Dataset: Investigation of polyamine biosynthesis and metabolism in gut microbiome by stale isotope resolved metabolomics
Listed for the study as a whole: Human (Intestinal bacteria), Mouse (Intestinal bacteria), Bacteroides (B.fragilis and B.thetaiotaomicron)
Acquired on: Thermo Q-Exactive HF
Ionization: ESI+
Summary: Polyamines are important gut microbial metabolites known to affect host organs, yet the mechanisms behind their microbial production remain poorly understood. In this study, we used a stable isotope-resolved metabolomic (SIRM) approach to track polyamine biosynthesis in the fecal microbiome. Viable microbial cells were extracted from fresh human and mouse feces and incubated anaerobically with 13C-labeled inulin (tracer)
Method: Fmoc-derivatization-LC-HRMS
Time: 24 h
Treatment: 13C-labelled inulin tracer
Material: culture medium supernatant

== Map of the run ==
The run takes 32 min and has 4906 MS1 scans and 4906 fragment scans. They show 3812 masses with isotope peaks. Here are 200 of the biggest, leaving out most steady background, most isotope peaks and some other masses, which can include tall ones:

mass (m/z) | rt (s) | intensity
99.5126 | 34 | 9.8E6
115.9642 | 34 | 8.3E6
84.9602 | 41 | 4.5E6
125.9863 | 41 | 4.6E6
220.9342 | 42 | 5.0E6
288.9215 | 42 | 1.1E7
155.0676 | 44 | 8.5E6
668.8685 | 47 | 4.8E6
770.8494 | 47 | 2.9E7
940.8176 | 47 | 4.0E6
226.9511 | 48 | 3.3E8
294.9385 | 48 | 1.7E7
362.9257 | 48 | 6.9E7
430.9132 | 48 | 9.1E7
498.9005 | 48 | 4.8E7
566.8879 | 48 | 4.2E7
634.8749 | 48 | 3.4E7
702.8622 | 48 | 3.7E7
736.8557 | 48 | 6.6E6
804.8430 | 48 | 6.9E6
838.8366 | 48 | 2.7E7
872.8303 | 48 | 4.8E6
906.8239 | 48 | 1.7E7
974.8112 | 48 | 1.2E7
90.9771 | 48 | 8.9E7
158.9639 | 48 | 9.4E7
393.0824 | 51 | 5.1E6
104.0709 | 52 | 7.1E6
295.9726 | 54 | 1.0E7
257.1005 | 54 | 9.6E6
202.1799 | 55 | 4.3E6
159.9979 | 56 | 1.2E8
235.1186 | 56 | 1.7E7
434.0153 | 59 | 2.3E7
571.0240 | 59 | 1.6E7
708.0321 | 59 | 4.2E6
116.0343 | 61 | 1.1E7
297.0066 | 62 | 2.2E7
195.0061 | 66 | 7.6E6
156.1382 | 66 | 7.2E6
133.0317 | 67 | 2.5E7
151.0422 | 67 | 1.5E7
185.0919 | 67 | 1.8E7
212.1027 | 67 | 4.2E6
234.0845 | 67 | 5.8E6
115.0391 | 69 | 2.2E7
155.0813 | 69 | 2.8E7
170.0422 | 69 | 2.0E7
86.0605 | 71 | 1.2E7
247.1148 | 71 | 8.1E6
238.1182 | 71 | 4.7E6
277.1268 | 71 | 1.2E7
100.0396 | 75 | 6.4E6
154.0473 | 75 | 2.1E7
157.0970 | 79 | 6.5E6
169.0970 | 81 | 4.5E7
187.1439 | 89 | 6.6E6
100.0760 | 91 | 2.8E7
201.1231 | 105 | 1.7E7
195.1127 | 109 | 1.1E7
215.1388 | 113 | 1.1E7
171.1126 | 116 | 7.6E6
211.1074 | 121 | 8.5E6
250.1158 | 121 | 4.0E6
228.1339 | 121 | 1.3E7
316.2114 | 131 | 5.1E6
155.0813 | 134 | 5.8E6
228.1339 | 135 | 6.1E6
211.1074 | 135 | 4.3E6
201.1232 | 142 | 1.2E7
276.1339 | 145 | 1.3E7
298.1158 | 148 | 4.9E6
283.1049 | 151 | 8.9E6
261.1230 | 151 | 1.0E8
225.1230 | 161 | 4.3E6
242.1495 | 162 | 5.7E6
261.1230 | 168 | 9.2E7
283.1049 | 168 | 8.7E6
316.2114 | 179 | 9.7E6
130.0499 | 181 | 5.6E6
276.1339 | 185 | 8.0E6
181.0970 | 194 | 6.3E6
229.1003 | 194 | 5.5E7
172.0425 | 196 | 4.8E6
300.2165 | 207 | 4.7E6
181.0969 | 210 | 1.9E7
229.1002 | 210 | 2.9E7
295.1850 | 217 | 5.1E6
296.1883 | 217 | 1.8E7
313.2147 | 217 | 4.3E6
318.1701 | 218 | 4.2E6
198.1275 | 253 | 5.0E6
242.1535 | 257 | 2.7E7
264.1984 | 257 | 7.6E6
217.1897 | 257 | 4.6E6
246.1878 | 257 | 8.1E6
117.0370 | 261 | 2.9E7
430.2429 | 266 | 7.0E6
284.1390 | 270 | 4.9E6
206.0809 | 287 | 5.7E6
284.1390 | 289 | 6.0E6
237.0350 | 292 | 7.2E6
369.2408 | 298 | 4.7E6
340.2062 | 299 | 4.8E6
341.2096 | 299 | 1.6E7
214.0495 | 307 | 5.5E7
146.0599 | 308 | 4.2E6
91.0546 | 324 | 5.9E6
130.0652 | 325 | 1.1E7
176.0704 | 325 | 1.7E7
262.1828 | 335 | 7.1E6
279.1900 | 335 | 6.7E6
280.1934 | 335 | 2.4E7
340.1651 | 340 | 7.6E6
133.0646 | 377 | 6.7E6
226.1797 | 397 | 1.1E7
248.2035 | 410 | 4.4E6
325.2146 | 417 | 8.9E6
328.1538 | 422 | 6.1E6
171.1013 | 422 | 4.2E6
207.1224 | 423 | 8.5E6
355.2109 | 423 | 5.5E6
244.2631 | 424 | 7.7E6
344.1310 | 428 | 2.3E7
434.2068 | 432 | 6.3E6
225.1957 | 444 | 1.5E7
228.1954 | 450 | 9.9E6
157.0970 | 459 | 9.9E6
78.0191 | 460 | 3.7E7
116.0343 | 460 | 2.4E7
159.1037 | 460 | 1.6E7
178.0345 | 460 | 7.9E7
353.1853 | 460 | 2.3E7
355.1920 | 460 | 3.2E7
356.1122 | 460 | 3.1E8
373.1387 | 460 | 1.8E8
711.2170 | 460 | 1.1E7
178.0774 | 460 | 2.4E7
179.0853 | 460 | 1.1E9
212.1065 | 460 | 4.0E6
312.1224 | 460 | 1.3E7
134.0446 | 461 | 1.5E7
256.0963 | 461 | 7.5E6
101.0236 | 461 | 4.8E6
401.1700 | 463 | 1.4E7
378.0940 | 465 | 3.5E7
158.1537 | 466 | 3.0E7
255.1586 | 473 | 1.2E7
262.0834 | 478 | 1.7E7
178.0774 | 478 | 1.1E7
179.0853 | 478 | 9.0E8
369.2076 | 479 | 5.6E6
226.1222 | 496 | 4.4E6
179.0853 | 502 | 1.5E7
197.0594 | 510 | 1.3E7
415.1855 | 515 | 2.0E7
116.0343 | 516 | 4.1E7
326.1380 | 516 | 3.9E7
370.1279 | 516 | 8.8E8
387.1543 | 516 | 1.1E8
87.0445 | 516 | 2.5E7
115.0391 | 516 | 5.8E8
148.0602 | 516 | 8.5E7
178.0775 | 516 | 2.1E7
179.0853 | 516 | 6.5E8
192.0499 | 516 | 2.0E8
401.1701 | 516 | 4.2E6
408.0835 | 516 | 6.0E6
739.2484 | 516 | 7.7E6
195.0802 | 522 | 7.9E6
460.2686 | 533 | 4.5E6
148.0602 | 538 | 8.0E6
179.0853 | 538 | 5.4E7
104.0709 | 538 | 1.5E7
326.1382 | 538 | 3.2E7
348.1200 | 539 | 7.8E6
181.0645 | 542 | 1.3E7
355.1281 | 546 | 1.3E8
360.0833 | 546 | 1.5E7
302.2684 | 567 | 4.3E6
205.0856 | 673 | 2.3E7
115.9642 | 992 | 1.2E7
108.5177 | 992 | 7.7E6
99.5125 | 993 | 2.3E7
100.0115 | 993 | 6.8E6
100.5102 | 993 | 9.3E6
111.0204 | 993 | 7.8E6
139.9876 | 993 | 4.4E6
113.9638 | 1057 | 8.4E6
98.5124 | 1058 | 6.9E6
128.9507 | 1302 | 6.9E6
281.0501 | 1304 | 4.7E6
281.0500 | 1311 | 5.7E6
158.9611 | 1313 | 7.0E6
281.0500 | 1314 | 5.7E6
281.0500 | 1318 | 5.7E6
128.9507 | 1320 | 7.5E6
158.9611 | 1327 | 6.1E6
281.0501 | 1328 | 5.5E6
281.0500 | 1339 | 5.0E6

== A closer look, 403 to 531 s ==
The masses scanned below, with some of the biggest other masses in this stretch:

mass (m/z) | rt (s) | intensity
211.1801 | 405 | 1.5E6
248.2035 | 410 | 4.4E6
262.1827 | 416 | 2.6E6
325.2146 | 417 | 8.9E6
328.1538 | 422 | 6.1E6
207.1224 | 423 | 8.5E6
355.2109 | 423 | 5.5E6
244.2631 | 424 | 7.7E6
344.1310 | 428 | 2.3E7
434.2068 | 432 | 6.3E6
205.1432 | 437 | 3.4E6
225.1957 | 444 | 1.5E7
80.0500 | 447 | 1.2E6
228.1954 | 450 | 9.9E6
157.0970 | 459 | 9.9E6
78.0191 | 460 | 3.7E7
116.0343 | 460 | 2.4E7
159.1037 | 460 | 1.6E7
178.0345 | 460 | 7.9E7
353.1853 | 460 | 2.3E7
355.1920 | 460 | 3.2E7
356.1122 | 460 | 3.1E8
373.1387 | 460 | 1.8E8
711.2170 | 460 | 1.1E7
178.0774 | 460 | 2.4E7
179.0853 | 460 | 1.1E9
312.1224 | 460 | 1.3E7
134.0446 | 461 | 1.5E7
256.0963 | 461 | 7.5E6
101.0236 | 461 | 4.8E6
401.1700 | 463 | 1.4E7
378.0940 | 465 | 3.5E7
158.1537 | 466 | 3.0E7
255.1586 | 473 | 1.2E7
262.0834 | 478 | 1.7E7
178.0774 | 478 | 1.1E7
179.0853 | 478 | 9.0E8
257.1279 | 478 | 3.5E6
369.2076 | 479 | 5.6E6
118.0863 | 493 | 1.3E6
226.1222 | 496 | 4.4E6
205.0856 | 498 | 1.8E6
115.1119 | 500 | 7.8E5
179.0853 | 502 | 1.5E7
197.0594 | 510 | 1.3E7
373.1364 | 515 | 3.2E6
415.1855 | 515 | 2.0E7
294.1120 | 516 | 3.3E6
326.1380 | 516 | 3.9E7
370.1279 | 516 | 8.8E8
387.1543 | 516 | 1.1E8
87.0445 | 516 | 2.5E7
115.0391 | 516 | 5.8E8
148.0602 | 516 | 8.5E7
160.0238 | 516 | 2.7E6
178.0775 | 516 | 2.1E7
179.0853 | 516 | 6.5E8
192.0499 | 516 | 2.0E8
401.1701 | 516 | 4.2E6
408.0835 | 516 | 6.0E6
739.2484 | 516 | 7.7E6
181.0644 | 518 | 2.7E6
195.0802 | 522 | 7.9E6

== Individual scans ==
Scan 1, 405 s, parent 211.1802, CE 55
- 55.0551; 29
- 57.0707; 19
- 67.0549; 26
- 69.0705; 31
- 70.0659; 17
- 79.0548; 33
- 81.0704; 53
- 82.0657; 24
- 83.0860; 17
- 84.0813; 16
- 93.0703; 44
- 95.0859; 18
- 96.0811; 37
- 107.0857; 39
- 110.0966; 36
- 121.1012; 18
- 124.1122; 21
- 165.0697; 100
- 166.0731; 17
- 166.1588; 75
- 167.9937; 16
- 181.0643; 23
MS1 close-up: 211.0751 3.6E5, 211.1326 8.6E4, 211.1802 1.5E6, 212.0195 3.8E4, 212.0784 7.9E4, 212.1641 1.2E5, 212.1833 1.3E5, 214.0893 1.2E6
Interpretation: Best ion formula, uncertain: C12H23N2O+. The call may need more than this one scan.
Peaks:
166.1588 = C11H20N+ loss of CH3NO
124.1122 = C8H14N+ loss of C4H9NO
121.1012 = C9H13+ loss of C3H10N2O
110.0966 = C7H12N+ loss of C5H11NO
107.0857 = C8H11+ loss of C4H12N2O
96.0811 = C6H10N+ loss of C6H13NO
95.0859 = C7H11+ loss of C5H12N2O
93.0703 = C7H9+ loss of C5H14N2O
84.0813 = C5H10N+ loss of C7H13NO
83.0860 = C6H11+ loss of C6H12N2O
82.0657 = C5H8N+ loss of C7H15NO
81.0704 = C6H9+ loss of C6H14N2O
79.0548 = C6H7+ loss of C6H16N2O
70.0659 = C4H8N+ loss of C8H15NO
69.0705 = C5H9+ loss of C7H14N2O
67.0549 = C5H7+ loss of C7H16N2O
57.0707 = C4H9+ loss of C8H14N2O
55.0551 = C4H7+ loss of C8H16N2O

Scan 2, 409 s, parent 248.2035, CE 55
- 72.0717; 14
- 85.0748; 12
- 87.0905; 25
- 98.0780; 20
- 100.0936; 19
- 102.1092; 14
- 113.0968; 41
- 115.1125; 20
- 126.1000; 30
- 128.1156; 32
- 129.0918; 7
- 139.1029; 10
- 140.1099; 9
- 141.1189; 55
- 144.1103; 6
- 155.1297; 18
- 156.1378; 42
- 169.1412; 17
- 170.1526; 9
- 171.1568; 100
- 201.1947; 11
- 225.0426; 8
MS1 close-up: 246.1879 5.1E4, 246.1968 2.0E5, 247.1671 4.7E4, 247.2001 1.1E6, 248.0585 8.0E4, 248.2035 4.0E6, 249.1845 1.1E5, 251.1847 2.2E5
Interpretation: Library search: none. Formula: undetermined.

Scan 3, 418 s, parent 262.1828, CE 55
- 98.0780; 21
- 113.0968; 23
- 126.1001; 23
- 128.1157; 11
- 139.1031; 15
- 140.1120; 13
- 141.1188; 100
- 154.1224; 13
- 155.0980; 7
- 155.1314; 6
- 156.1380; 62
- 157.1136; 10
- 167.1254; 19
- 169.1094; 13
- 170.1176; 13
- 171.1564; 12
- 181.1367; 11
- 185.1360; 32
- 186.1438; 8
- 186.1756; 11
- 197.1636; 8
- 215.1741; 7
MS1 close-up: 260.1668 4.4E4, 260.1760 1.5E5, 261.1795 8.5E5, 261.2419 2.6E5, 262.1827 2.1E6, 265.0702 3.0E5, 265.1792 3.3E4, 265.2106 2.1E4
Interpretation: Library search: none. Formula: undetermined.

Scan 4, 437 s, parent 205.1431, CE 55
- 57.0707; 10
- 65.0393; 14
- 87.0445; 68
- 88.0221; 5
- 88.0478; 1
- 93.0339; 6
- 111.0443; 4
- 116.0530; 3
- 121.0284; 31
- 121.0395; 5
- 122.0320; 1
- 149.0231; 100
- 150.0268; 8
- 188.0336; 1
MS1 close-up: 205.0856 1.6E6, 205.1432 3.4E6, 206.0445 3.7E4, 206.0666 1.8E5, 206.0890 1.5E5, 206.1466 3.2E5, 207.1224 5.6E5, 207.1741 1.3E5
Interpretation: Best ion formula, uncertain: C10H21O4+. Much of the strong signal is not assigned to this ion.

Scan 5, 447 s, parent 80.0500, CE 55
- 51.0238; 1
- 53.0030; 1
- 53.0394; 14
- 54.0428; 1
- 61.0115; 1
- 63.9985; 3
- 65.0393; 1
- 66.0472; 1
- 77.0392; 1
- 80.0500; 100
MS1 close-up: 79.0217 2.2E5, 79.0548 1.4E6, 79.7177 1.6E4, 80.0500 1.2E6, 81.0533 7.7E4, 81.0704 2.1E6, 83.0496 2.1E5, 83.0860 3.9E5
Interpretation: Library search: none. Formula: undetermined. Precursor loses HCN to 53.0394.

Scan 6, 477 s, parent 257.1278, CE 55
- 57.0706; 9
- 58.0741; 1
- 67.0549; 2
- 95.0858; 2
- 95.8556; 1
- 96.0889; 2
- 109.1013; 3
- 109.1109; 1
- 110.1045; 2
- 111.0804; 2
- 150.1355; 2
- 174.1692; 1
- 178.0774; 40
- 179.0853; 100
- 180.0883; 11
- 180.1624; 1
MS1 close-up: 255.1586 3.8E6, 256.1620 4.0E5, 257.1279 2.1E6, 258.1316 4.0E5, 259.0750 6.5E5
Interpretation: Best ion formula, uncertain: C15H17N2O2+. Another ion of the same compound would help confirm this.
Peaks:
179.0853 = C14H11+ loss of CH6N2O2
178.0774 = C14H10+•
57.0706 = C4H9+

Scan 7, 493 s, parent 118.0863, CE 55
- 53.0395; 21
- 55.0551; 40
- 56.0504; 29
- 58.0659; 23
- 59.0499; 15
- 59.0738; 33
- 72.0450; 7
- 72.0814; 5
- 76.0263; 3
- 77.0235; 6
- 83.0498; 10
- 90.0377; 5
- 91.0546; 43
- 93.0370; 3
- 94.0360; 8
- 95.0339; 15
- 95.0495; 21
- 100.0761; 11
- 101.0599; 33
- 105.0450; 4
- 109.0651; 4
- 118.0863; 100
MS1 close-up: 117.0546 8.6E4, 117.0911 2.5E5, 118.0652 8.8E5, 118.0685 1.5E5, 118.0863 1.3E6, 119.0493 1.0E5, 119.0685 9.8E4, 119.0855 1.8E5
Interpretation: Composition C5H12NO2+; not identified further.
Peaks:
118.0863 = C5H12NO2+ precursor
101.0599 = C5H9O2+ loss of NH3
100.0761 = C5H10NO+ loss of H2O
83.0498 = C5H7O+ loss of H2O + NH3
72.0814 = C4H10N+ loss of CH2O2
72.0450 = C3H6NO+ loss of C2H6O
59.0499 = C3H7O+ loss of C2H5NO
58.0659 = C3H8N+ loss of C2H4O2
56.0504 = C3H6N+ loss of C2H6O2
55.0551 = C4H7+ loss of CH5NO2
53.0395 = C4H5+

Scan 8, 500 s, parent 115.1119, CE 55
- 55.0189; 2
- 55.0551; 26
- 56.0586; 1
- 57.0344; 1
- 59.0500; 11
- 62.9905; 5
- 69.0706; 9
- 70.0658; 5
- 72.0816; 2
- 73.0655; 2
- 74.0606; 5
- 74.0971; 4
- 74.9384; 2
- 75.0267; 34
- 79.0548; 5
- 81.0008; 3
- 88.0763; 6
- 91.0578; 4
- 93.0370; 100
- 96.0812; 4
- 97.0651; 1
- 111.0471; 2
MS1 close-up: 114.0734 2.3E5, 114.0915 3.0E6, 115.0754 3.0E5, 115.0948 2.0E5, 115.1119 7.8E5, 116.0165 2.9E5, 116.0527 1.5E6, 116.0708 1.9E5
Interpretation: Ion C7H15O+, likely [M+H]+ of C7H14O; structure open. Much of the strong signal is not assigned to this ion.

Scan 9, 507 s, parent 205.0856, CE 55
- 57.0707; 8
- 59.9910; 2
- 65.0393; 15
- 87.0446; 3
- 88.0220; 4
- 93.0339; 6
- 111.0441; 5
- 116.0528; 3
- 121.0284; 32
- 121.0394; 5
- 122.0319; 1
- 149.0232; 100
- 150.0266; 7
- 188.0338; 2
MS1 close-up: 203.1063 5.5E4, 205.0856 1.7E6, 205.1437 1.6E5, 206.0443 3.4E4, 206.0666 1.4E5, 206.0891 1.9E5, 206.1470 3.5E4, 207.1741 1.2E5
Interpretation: Likely Monobutyl phthalate, CCCCOC(=O)c1ccccc1C(=O)O or a close isomer (C12H14O4, [M+H-H2O]+). Likely class: Benzene and substituted derivatives.
Peaks:
149.0232 = C8H5O3+ loss of C4H8
121.0284 = C7H5O2+ loss of C5H8O
111.0441 = C6H7O2+ loss of C6H6O
93.0339 = C6H5O+ loss of C6H8O2
65.0393 = C5H5+ loss of C7H8O3
57.0707 = C4H9+ loss of C8H4O3
Structure candidates for C12H14O4 [M+H-H2O]+, most likely first:
0.35 Monobutyl phthalate, CCCCOC(=O)c1ccccc1C(=O)O
0.65 none of these

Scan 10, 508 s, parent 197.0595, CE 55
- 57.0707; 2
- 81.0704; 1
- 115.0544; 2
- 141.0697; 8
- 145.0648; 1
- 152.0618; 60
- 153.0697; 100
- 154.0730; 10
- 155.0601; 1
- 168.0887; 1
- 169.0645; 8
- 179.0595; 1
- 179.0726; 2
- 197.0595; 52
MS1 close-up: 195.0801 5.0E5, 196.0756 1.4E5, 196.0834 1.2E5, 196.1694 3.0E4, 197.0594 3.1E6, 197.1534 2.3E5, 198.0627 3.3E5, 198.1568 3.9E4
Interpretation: [M+H]+ of C13H8O2; best candidate, uncertain: 6H-benzo[c]chromen-6-one, O=c1oc2ccccc2c2ccccc12. Likely class: Coumarins and derivatives.
Peaks:
197.0595 = C13H9O2+ precursor
169.0645 = C12H9O+ loss of CO
153.0697 = C12H9+ loss of CO2
152.0618 = C12H8+•
141.0697 = C11H9+ loss of C2O2
Structure candidates for C13H8O2 [M+H]+, most likely first:
0.59 6H-benzo[c]chromen-6-one, O=c1oc2ccccc2c2ccccc12
0.06 C=c1oc(=O)c2cccc3cccc1c32
0.35 none of these

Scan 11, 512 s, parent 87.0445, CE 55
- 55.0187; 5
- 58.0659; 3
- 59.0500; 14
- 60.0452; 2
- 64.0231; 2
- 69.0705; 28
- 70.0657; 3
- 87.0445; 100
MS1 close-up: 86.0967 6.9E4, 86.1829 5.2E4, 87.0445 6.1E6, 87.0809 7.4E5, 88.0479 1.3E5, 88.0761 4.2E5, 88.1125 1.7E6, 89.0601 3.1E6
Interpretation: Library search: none. Formula: undetermined. Precursor loses CO to 59.0500, CH4O to 55.0187.

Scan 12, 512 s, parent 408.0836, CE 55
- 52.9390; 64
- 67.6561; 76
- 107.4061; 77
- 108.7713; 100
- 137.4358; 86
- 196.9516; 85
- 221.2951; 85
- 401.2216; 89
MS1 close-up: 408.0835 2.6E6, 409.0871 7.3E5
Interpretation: Best ion formula, uncertain: C20H19KNO6+. Another ion of the same compound would help confirm this. Much of the strong signal is not assigned to this ion.

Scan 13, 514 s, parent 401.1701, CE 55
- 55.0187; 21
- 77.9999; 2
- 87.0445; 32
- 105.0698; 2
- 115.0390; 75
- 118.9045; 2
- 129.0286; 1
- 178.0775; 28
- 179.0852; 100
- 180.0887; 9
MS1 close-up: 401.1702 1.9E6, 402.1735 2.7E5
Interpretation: Best ion formula, uncertain: C21H25N2O6+.
Peaks:
179.0852 = C14H11+
178.0775 = C14H10+•
115.0390 = C5H7O3+
87.0445 = C4H7O2+
55.0187 = C3H3O+

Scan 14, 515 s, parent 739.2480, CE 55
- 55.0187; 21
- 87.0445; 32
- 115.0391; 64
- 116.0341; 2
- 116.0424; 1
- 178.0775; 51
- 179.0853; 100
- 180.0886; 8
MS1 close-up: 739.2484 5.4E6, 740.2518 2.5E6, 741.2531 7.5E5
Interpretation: Best ion formula, uncertain: C40H39N2O12+.
Peaks:
179.0853 = C14H11+
178.0775 = C14H10+•
115.0391 = C5H7O3+
87.0445 = C4H7O2+
55.0187 = C3H3O+
Structure candidates for C20H19NO6 [2M+H]+, most likely first:
0.19 COC(=O)CCC(=O)ONC(=O)OCC1c2ccccc2-c2ccccc21 (in silico)
0.81 none of these

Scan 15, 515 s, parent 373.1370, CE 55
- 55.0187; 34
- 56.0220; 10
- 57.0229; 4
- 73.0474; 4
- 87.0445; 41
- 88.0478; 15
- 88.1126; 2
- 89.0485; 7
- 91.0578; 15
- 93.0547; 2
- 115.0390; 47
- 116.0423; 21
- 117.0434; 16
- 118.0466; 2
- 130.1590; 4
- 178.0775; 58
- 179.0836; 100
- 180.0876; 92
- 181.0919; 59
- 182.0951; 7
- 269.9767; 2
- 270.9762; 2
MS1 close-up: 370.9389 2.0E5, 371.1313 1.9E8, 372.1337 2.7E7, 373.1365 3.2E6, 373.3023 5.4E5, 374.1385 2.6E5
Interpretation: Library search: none. Formula: undetermined. Small ions: 115.0390 C5H7O3+, 87.0445 C4H7O2+.

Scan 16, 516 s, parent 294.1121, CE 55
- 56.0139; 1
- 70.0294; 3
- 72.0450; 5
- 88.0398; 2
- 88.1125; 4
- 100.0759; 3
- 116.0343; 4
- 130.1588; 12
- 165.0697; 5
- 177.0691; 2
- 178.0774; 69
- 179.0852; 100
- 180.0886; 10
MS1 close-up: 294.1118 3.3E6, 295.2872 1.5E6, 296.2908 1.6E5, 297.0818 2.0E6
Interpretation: Best ion formula, uncertain: C18H16NO3+. Likely class: Fluorenes.
Peaks:
179.0852 = C14H11+ loss of C4H5NO3
178.0774 = C14H10+•
165.0697 = C13H9+ loss of C5H7NO3
116.0343 = C4H6NO3+ loss of C14H10
72.0450 = C3H6NO+

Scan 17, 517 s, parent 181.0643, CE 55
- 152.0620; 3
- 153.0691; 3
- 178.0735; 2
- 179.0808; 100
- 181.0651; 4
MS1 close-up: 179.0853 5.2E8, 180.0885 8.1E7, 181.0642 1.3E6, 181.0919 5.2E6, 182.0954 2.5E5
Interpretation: Ion C13H9O+, likely [M+H]+ of C13H8O; structure open. Much of the strong signal is not assigned to this ion. The spectrum may be mixed.

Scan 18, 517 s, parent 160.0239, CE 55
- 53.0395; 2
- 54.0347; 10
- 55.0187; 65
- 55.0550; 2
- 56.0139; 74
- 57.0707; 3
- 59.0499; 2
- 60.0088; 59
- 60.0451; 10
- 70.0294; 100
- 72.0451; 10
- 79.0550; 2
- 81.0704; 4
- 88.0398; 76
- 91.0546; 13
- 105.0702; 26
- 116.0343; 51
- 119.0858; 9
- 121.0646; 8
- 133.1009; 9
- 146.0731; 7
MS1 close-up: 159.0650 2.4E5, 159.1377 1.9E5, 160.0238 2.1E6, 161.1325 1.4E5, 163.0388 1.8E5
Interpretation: Ion C5H6NO5+, likely [M+H]+ of C5H5NO5; structure open.
Peaks:
116.0343 = C4H6NO3+ loss of CO2
88.0398 = C3H6NO2+ loss of C2O3
72.0451 = C3H6NO+ loss of C2O4
70.0294 = C3H4NO+ loss of C2H2O4
60.0451 = C2H6NO+ loss of C3O4
60.0088 = CH2NO2+ loss of C4H4O3
56.0139 = C2H2NO+ loss of C3H4O4
55.0187 = C3H3O+ loss of C2H3NO4
54.0347 = C3H4N+ loss of C2H2O5
Structure candidates for C5H5NO5 [M+H]+, most likely first:
0.49 (2,5-dioxopyrrolidin-1-yl) hydrogen carbonate, O=C(O)ON1C(=O)CCC1=O
0.03 7-hydroxy-1,3-dioxa-7-azaspiro[3.4]octane-2,8-dione, O=C1OC2(CCN(O)C2=O)O1
0.48 none of these

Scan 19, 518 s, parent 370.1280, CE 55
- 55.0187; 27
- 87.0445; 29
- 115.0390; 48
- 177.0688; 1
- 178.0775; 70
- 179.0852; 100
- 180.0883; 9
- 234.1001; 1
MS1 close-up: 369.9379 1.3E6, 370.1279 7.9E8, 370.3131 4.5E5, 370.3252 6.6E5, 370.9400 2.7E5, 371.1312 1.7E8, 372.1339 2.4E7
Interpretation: Elutes with scan 12, and together they fit one molecule, C20H19NO6, as [M+K]+ there and [M+H]+ here. So this ion is probably C20H20NO6+.
Peaks:
179.0852 = C14H11+ loss of C6H9NO6
178.0775 = C14H10+•
115.0390 = C5H7O3+
87.0445 = C4H7O2+
55.0187 = C3H3O+

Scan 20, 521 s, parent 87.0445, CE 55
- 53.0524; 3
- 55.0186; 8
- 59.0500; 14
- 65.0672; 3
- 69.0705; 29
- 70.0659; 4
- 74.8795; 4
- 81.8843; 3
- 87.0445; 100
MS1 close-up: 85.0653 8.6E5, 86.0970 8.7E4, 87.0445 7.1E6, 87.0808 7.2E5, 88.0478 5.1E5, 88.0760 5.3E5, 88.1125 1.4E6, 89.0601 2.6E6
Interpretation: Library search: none. Formula: undetermined. Precursor loses CO to 59.0500, CH4O to 55.0186.

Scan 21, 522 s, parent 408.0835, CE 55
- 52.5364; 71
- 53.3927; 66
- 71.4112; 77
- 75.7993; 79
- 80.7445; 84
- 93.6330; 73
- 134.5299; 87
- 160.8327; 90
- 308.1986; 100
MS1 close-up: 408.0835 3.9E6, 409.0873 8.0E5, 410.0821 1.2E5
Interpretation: Best ion formula, uncertain: C20H19KNO6+. Another ion of the same compound would help confirm this. Much of the strong signal is not assigned to this ion.

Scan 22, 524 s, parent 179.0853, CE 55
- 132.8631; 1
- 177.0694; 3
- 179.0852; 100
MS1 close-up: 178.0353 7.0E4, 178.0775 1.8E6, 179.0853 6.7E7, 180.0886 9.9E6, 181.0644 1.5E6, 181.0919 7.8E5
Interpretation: Composition C14H11+; not identified further. A better scan would help confirm this.

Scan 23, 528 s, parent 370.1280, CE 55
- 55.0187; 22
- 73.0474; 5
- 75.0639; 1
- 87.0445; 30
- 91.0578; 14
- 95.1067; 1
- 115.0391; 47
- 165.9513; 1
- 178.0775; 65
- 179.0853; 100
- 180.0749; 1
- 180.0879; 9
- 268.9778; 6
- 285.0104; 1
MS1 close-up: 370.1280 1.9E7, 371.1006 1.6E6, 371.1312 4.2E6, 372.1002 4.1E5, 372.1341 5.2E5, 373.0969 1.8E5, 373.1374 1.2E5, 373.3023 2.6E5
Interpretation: This mass peaks at the same time as that of scan 12, and the two masses fit one molecule, C20H19NO6, as [M+K]+ there and [M+H]+ here. So this ion is probably C20H20NO6+.
Peaks:
179.0853 = C14H11+ loss of C6H9NO6
178.0775 = C14H10+•
115.0391 = C5H7O3+
87.0445 = C4H7O2+
55.0187 = C3H3O+

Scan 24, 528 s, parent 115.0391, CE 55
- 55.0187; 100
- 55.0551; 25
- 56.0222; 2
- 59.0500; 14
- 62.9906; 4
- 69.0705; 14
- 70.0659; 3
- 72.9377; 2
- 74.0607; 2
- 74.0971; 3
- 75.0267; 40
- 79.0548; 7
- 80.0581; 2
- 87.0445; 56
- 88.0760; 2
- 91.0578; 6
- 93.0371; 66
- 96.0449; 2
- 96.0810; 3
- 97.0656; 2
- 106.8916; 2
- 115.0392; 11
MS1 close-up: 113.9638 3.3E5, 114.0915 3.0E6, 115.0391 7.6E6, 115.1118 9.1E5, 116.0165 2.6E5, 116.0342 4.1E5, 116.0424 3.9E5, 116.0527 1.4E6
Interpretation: Best ion formula, uncertain: C5H7O3+. A better scan would help confirm this.
Peaks:
115.0392 = C5H7O3+ precursor
87.0445 = C4H7O2+ loss of CO
59.0500 = C3H7O+ loss of C2O2
55.0187 = C3H3O+ loss of C2H4O2
Structure candidates for C5H8O4 [M+H-H2O]+, most likely first:
0.13 4-Methoxy-4-oxobutanoic acid, COC(=O)CCC(=O)O
0.04 Glutaric acid, O=C(O)CCCC(=O)O
0.83 none of these

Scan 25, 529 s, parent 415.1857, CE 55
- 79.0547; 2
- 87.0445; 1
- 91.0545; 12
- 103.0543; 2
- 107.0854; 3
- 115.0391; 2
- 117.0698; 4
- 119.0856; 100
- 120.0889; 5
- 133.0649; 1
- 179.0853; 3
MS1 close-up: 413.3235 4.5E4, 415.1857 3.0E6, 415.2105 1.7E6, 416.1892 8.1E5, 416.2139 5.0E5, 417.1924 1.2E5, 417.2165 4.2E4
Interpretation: Best ion formula, uncertain: C22H27N2O6+. A better scan would help confirm this.
Peaks:
119.0856 = C9H11+
91.0545 = C7H7+

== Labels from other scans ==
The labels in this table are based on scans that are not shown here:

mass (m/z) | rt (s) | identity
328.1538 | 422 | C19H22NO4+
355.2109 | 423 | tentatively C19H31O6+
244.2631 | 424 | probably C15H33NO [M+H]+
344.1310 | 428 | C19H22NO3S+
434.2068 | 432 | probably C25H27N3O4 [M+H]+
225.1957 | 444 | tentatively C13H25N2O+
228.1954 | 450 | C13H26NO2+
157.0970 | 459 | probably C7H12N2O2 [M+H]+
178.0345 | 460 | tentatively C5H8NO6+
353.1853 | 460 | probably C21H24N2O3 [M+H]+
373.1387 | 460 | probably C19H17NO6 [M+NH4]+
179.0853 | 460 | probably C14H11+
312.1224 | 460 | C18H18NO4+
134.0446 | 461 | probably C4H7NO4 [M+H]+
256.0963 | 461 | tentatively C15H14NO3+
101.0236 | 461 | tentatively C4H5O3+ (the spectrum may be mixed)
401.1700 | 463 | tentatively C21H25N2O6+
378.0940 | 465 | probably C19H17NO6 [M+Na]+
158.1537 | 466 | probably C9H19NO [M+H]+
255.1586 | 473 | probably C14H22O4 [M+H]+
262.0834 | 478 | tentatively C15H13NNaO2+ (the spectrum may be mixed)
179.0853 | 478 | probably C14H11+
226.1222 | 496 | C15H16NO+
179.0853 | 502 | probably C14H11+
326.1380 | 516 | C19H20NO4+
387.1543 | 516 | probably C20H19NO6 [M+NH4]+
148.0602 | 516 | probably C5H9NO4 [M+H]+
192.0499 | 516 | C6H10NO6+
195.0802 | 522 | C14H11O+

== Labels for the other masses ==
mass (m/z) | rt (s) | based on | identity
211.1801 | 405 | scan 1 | tentatively C12H23N2O+
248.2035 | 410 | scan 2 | no label
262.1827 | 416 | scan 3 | no label
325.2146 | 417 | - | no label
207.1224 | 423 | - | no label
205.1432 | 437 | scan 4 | tentatively C10H21O4+ (the spectrum may be mixed)
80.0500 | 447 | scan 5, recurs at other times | no label (perhaps background, or a peak's tail)
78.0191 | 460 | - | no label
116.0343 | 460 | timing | probably [M+H-H2O]+ of the molecule that gives 134.0446 (C4H7NO4)
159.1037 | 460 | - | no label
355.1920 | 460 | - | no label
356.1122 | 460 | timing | probably [M+H]+ of the molecule that gives 373.1387 (C19H17NO6)
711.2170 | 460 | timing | probably [2M+H]+ of the molecule that gives 373.1387 (C19H17NO6)
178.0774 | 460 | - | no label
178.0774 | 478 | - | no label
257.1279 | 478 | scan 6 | tentatively C15H17N2O2+
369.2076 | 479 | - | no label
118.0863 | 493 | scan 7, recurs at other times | C5H12NO2+ (perhaps background, or a peak's tail)
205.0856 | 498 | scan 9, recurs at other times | likely Monobutyl phthalate or an isomer, C12H14O4 [M+H-H2O]+, usually a lab contaminant (perhaps background, or a peak's tail)
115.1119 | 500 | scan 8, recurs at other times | probably C7H14O [M+H]+ (the spectrum may be mixed) (perhaps background, or a peak's tail)
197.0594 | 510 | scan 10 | tentatively 6H-benzo[c]chromen-6-one, C13H8O2 [M+H]+
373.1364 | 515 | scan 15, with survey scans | probably an isotope peak of 370.1279
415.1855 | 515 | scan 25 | tentatively C22H27N2O6+
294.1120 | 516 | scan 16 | tentatively C18H16NO3+
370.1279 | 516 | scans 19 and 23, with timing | probably [M+H]+ of the molecule that gives 387.1543 (C20H19NO6)
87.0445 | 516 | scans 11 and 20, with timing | probably an in-source fragment of the molecule that gives 115.0391 (tentatively C5H7O3+)
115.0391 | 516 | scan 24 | tentatively C5H7O3+
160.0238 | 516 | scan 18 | probably C5H5NO5 [M+H]+
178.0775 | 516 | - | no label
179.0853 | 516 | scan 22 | probably C14H11+
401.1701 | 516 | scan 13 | tentatively C21H25N2O6+
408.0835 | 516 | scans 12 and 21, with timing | probably [M+K]+ of the molecule that gives 387.1543 (C20H19NO6)
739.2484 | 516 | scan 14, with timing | probably [2M+H]+ of the molecule that gives 387.1543 (C20H19NO6)
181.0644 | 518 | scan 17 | probably C13H8O [M+H]+ (the spectrum may be mixed)

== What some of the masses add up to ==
- At 460 s, 3 masses probably come from one molecule, C19H17NO6: 373.1387 [M+NH4]+, 356.1122 [M+H]+ and 711.2170 [2M+H]+.
- At 461 s, 2 masses probably come from one molecule, C4H7NO4: 134.0446 [M+H]+ and 116.0343 [M+H-H2O]+.
- At 516 s, 4 masses probably come from one molecule, C20H19NO6: 387.1543 [M+NH4]+, 370.1279 [M+H]+, 408.0835 [M+K]+ and 739.2484 [2M+H]+.